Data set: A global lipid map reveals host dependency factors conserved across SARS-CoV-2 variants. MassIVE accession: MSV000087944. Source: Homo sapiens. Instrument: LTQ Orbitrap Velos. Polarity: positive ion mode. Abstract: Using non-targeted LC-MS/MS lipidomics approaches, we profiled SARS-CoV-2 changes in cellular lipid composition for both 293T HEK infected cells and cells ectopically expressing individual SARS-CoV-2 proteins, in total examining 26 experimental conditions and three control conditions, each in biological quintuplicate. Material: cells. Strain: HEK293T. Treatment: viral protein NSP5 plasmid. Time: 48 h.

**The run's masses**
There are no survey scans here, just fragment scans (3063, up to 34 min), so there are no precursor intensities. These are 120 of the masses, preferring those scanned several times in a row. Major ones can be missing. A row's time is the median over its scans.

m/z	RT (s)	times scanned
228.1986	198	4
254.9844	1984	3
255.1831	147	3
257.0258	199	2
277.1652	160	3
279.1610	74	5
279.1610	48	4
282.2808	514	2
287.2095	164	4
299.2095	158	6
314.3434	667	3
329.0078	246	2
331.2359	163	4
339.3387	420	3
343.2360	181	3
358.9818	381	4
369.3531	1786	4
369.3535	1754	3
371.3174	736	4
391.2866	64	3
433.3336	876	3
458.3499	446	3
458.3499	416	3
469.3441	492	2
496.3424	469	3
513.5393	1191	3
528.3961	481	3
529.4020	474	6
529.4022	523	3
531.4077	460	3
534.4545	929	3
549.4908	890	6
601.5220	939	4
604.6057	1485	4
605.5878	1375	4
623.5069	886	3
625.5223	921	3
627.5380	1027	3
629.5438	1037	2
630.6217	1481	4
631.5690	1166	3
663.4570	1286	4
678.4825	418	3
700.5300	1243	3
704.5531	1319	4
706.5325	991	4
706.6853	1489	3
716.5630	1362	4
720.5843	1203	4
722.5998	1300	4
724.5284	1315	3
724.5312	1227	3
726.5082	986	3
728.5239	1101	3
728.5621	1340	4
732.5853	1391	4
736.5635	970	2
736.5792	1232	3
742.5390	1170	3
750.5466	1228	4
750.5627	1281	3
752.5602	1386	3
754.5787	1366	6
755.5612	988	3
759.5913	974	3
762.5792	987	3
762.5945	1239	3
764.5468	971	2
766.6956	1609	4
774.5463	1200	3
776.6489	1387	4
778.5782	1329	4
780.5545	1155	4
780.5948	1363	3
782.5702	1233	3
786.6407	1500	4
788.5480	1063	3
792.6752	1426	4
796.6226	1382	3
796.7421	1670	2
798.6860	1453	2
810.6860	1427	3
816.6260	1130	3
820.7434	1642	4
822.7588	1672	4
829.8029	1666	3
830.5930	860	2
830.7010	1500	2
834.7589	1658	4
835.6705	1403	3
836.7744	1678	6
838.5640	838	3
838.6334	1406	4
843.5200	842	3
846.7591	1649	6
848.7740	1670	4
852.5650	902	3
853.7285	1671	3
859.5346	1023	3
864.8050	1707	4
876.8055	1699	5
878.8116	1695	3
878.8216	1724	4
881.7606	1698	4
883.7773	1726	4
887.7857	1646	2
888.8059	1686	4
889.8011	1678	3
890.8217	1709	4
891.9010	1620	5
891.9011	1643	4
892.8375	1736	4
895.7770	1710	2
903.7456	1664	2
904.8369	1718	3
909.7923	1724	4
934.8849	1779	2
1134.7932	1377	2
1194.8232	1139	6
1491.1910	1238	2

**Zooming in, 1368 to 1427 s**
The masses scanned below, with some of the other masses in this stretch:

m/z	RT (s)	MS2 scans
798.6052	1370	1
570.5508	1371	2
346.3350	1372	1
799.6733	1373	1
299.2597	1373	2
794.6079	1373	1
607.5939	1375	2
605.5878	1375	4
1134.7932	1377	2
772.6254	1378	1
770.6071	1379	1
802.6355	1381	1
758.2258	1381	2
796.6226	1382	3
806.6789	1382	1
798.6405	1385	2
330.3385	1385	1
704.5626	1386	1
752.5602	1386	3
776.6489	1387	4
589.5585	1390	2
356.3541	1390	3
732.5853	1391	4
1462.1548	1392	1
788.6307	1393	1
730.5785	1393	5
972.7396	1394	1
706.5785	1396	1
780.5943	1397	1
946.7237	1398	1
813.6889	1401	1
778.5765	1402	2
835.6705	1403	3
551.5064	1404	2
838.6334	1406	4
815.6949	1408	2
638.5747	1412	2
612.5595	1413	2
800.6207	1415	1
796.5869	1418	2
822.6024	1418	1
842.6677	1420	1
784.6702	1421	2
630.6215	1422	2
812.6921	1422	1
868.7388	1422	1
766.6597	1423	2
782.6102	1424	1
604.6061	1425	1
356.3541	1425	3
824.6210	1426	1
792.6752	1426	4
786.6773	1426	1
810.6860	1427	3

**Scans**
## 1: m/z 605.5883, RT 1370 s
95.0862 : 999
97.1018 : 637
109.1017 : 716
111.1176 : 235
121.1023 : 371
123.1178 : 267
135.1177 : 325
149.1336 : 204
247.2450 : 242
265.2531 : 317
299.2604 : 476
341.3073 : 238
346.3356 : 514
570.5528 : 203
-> Reads as inorganic or metal-containing ion. A better scan would help confirm this.

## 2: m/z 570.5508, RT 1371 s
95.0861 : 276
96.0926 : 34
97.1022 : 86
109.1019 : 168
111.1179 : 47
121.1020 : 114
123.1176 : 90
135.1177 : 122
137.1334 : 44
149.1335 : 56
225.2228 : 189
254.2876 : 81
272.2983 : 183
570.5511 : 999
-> Ion formula probably C35H72NO4+. A better scan would help confirm this.
Assigned peaks: 95.0861 C7H11+; 97.1022 C7H13+; 109.1019 C8H13+; 111.1179 C8H15+; 121.1020 C9H13+; 123.1176 C9H15+; 135.1177 C10H15+; 137.1334 C10H17+; 149.1335 C11H17+; 225.2228 C15H29O+; 570.5511 precursor

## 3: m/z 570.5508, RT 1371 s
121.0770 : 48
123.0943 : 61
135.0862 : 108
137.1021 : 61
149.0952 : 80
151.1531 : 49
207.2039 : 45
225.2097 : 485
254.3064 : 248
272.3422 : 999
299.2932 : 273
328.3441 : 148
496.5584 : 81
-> Ion formula probably C35H72NO4+. A better scan would help confirm this. Some main peaks are unassigned, so the spectrum may be mixed.

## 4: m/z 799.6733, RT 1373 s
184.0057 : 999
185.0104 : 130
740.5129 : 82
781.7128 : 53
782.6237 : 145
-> Ion formula probably C46H92N2O6P+. A better scan would help confirm this.

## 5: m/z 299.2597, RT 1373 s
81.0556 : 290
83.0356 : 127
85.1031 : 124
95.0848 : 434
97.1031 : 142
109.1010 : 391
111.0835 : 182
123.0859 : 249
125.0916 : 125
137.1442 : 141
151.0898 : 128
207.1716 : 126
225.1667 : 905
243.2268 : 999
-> Ion formula probably C18H35O3+. Some main peaks are unassigned, so the spectrum may be mixed.

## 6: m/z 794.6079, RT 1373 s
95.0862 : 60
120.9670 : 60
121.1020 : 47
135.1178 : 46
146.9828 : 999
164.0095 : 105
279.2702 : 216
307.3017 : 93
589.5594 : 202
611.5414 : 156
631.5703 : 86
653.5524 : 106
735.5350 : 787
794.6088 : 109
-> A weak lead: PC O-36:2, C44H86NO7P, [M+Na]+.
Assigned peaks: 95.0862 C7H11+; 121.1020 C9H13+; 135.1178 C10H15+; 146.9828 C2H5NaO4P+; 164.0095 C2H8NNaO4P+; 279.2702 C19H35O+; 307.3017 C21H39O+; 589.5594 C39H73O3+; 631.5703 C41H75O4+; 735.5350 C41H77NaO7P+ (C3H9N lost); 794.6088 precursor

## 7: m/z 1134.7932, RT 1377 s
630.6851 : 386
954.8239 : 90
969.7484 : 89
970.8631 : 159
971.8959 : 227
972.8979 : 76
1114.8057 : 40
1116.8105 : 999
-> Ion formula probably C60H112NO18+. A better scan would help confirm this.

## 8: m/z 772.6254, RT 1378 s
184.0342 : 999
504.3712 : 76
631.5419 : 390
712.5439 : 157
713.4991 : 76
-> Appears at about the same time as scan 6, and together they fit one molecule, C44H86NO7P, as [M+Na]+ there and [M+H]+ here. The ion is then C44H87NO7P+.

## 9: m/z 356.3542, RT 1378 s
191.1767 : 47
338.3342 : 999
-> Composition C22H46NO2+; not identified further. Some main peaks are unassigned, so the spectrum may be mixed.

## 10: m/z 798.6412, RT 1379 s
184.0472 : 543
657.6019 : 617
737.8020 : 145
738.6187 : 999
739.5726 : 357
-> Probably PC O-38:3, C46H88NO7P, as [M+H]+. A better scan would help confirm this.
Assigned peaks: 738.6187 C44H85NO5P+ (C2H4O2 lost)

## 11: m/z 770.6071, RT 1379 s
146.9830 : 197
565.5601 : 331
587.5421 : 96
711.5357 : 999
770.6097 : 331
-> Likely formula C42H86NO7P ([M+Na]+, ion C42H86NNaO7P+). Likely class: Glycerophospholipids.
Assigned peaks: 146.9830 C2H5NaO4P+; 565.5601 C37H73O3+; 711.5357 C39H77NaO7P+ (C3H9N lost); 770.6097 precursor

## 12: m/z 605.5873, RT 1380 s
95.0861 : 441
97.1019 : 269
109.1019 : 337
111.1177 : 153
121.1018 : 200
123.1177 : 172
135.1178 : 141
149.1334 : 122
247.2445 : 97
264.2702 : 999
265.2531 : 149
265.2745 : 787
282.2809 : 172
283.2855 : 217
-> Small ions: 149.1334 C11H17+, 135.1178 C10H15+, 123.1177 C9H15+, 121.1018 C9H13+, 111.1177 C8H15+, 109.1019 C8H13+, 97.1019 C7H13+, 95.0861 C7H11+.

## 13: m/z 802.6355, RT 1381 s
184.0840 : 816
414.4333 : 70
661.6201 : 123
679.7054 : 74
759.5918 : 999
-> Ion formula probably C45H89NO8P+. Likely class: Glycerophospholipids.
Assigned peaks: 414.4333 C26H56NO2+; 759.5918 C43H84O8P+ (C2H5N lost)

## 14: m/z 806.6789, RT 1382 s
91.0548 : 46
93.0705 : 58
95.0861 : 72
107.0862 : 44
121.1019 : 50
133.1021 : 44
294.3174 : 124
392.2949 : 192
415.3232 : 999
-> Small ions: 121.1019 C9H13+, 95.0861 C7H11+, 93.0705 C7H9+.

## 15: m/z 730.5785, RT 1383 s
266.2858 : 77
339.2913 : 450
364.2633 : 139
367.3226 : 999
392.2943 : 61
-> Composition C41H81NO7P+; not identified further. Likely class: Glycerophospholipids.
Assigned peaks: 266.2858 C18H36N+; 339.2913 C21H39O3+; 364.2633 C18H39NO4P+; 367.3226 C23H43O3+; 392.2943 C20H43NO4P+

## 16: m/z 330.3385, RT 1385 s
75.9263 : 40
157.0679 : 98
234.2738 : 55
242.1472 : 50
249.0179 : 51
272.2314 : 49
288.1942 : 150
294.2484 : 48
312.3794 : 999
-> Ion formula probably C20H44NO2+. Some main peaks are unassigned, so the spectrum may be mixed.

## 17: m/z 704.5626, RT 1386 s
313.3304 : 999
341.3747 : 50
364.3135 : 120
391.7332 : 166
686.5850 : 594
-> Ion formula probably C39H79NO7P+. A better scan would help confirm this. Some main peaks are unassigned, so the spectrum may be mixed.

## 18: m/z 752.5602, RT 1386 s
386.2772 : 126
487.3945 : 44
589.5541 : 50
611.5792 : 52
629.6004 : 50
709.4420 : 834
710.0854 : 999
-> Ion formula probably C41H80NNaO7P+. A better scan would help confirm this. Some main peaks are unassigned, so the spectrum may be mixed.

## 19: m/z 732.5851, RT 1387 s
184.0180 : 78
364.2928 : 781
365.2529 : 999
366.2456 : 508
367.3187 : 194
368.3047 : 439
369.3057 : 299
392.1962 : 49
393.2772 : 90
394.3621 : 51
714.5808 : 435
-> Ion formula probably C41H81NO7P+. What was isolated is the M+2 isotope of that ion.

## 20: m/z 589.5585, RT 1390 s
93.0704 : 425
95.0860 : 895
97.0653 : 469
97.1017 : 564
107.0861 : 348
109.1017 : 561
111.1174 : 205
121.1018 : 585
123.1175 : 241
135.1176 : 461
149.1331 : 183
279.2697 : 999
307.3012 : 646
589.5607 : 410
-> Composition C39H73O3+; not identified further.
Assigned peaks: 93.0704 C7H9+; 95.0860 C7H11+; 97.0653 C6H9O+; 97.1017 C7H13+; 107.0861 C8H11+; 109.1017 C8H13+; 111.1174 C8H15+; 121.1018 C9H13+; 123.1175 C9H15+; 135.1176 C10H15+; 149.1331 C11H17+; 279.2697 C19H35O+; 307.3012 C21H39O+; 589.5607 precursor

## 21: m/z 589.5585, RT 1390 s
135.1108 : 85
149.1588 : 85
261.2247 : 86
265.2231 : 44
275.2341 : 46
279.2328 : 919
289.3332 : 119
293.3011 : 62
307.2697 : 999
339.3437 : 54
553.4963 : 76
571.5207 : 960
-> Composition C39H73O3+; not identified further. A better scan would help confirm this. Some main peaks are unassigned, so the spectrum may be mixed.

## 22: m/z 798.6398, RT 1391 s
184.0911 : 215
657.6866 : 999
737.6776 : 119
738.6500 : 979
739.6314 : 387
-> Ion formula probably C46H89NO7P+. A better scan would help confirm this.

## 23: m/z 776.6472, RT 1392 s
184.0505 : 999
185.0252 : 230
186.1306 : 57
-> Ion formula probably C44H89NO7P+. What was isolated is the M+2 isotope of that ion.

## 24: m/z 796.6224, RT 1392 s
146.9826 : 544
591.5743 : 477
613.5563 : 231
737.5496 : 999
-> Ion formula probably C44H88NNaO7P+. Likely class: Glycerophospholipids.
Assigned peaks: 146.9826 C2H5NaO4P+; 591.5743 C39H75O3+; 613.5563 C39H74NaO3+ (C5H14NO4P lost); 737.5496 C41H79NaO7P+ (C3H9N lost)

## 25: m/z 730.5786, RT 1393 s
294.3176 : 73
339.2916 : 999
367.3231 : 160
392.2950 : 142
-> Composition C41H81NO7P+; not identified further. Likely class: Glycerophospholipids.
Assigned peaks: 294.3176 C20H40N+; 339.2916 C21H39O3+; 367.3231 C23H43O3+; 392.2950 C20H43NO4P+

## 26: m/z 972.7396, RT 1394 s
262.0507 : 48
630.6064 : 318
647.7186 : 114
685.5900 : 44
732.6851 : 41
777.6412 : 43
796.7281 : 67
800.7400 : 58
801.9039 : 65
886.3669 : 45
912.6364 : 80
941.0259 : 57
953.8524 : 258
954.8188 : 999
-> Ion formula probably C54H102NO13+. A better scan would help confirm this.

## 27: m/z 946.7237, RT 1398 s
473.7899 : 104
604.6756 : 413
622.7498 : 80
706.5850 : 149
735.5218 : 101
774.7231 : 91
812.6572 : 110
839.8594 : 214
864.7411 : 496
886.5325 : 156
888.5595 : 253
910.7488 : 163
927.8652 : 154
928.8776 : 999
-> Ion formula probably C52H100NO13+. A better scan would help confirm this.

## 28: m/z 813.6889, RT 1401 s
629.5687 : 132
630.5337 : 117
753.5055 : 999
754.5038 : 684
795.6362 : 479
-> Composition C47H94N2O6P+; not identified further. A better scan would help confirm this. Some main peaks are unassigned, so the spectrum may be mixed.

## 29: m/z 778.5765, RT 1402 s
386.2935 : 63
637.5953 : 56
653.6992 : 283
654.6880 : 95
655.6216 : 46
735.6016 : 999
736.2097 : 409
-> Ion formula probably C43H82NNaO7P+. A better scan would help confirm this.

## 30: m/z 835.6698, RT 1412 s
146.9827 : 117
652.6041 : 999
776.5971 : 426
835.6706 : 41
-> Lipid SM 42:2;O2 (C47H93N2O6P, [M+Na]+); chains and positions are not fixed.
Assigned peaks: 146.9827 C2H5NaO4P+; 652.6041 C42H79NNaO2+ (C5H14NO4P lost); 776.5971 C44H84NNaO6P+ (C3H9N lost); 835.6706 precursor

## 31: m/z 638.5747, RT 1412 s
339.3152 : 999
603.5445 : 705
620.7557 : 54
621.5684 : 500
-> Ion formula probably C39H76NO5+. A better scan would help confirm this.

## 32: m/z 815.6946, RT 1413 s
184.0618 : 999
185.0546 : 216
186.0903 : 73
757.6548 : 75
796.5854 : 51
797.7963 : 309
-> Ion formula probably C47H94N2O6P+. What was isolated is the M+2 isotope of that ion.

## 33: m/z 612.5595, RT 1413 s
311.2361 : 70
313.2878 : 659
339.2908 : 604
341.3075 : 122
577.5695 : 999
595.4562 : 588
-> Ion formula probably C37H74NO5+. Some main peaks are unassigned, so the spectrum may be mixed.

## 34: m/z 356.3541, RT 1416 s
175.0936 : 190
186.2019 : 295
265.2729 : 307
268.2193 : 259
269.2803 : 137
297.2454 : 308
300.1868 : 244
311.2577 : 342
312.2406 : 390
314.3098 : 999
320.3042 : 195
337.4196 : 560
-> Composition C22H46NO2+; not identified further. Some main peaks are unassigned, so the spectrum may be mixed.

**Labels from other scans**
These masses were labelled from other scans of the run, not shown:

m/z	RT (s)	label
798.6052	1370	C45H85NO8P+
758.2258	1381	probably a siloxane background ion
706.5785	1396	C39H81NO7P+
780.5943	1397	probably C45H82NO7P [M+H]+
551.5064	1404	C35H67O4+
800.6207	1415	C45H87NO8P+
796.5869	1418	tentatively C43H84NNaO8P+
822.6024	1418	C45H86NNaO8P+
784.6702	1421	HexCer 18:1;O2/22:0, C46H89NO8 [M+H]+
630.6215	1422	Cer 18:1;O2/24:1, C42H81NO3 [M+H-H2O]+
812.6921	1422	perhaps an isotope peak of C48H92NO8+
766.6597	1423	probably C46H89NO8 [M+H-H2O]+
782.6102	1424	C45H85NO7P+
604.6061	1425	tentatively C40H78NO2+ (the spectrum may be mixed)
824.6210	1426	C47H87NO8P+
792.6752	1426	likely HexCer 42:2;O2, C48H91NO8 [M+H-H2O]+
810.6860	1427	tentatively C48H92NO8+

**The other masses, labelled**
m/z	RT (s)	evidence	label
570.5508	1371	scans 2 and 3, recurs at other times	tentatively C35H72NO4+ (perhaps background, or a peak's tail)
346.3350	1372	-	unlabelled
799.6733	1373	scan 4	tentatively C46H92N2O6P+
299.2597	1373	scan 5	tentatively C18H35O3+ (the spectrum may be mixed)
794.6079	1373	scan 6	tentatively PC O-36:2, C44H86NO7P [M+Na]+
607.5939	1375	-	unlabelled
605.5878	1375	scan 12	unlabelled
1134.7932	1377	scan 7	tentatively C60H112NO18+
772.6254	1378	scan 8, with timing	probably [M+H]+ of the molecule that gives 794.6079 (tentatively PC O-36:2)
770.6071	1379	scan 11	probably C42H86NO7P [M+Na]+
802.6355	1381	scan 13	tentatively C45H89NO8P+
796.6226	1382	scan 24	tentatively C44H88NNaO7P+
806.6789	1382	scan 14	unlabelled
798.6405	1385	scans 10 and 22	likely PC O-38:3, C46H88NO7P [M+H]+
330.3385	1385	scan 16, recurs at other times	tentatively C20H44NO2+ (the spectrum may be mixed) (perhaps background, or a peak's tail)
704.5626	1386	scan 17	tentatively C39H79NO7P+ (the spectrum may be mixed)
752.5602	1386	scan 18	tentatively C41H80NNaO7P+ (the spectrum may be mixed)
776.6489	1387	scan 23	perhaps an isotope peak of C44H89NO7P+
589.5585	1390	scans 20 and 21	C39H73O3+
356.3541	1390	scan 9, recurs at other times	probably C22H46NO2+ (the spectrum may be mixed) (perhaps background, or a peak's tail)
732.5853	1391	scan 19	perhaps an isotope peak of C41H81NO7P+
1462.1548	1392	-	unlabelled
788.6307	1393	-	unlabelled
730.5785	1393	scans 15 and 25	C41H81NO7P+
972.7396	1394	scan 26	tentatively C54H102NO13+
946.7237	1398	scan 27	tentatively C52H100NO13+
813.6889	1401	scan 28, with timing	probably [M+H]+ of the molecule that gives 835.6705 (SM 42:2;O2)
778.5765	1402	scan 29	tentatively C43H82NNaO7P+
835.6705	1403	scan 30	SM 42:2;O2, C47H93N2O6P [M+Na]+
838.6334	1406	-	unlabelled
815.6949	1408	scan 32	perhaps an isotope peak of C47H94N2O6P+
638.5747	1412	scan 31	tentatively C39H76NO5+
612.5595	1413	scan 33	tentatively C37H74NO5+ (the spectrum may be mixed)
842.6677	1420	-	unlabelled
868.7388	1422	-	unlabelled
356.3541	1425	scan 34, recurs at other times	probably C22H46NO2+ (the spectrum may be mixed) (perhaps background, or a peak's tail)
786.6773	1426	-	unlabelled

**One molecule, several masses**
- At 1373 s, 2 masses probably come from one molecule, tentatively PC O-36:2 (C44H86NO7P): 794.6079 [M+Na]+ and 772.6254 [M+H]+.
- At 1403 s, 2 masses probably come from one molecule, SM 42:2;O2 (C47H93N2O6P): 835.6705 [M+Na]+ and 813.6889 [M+H]+.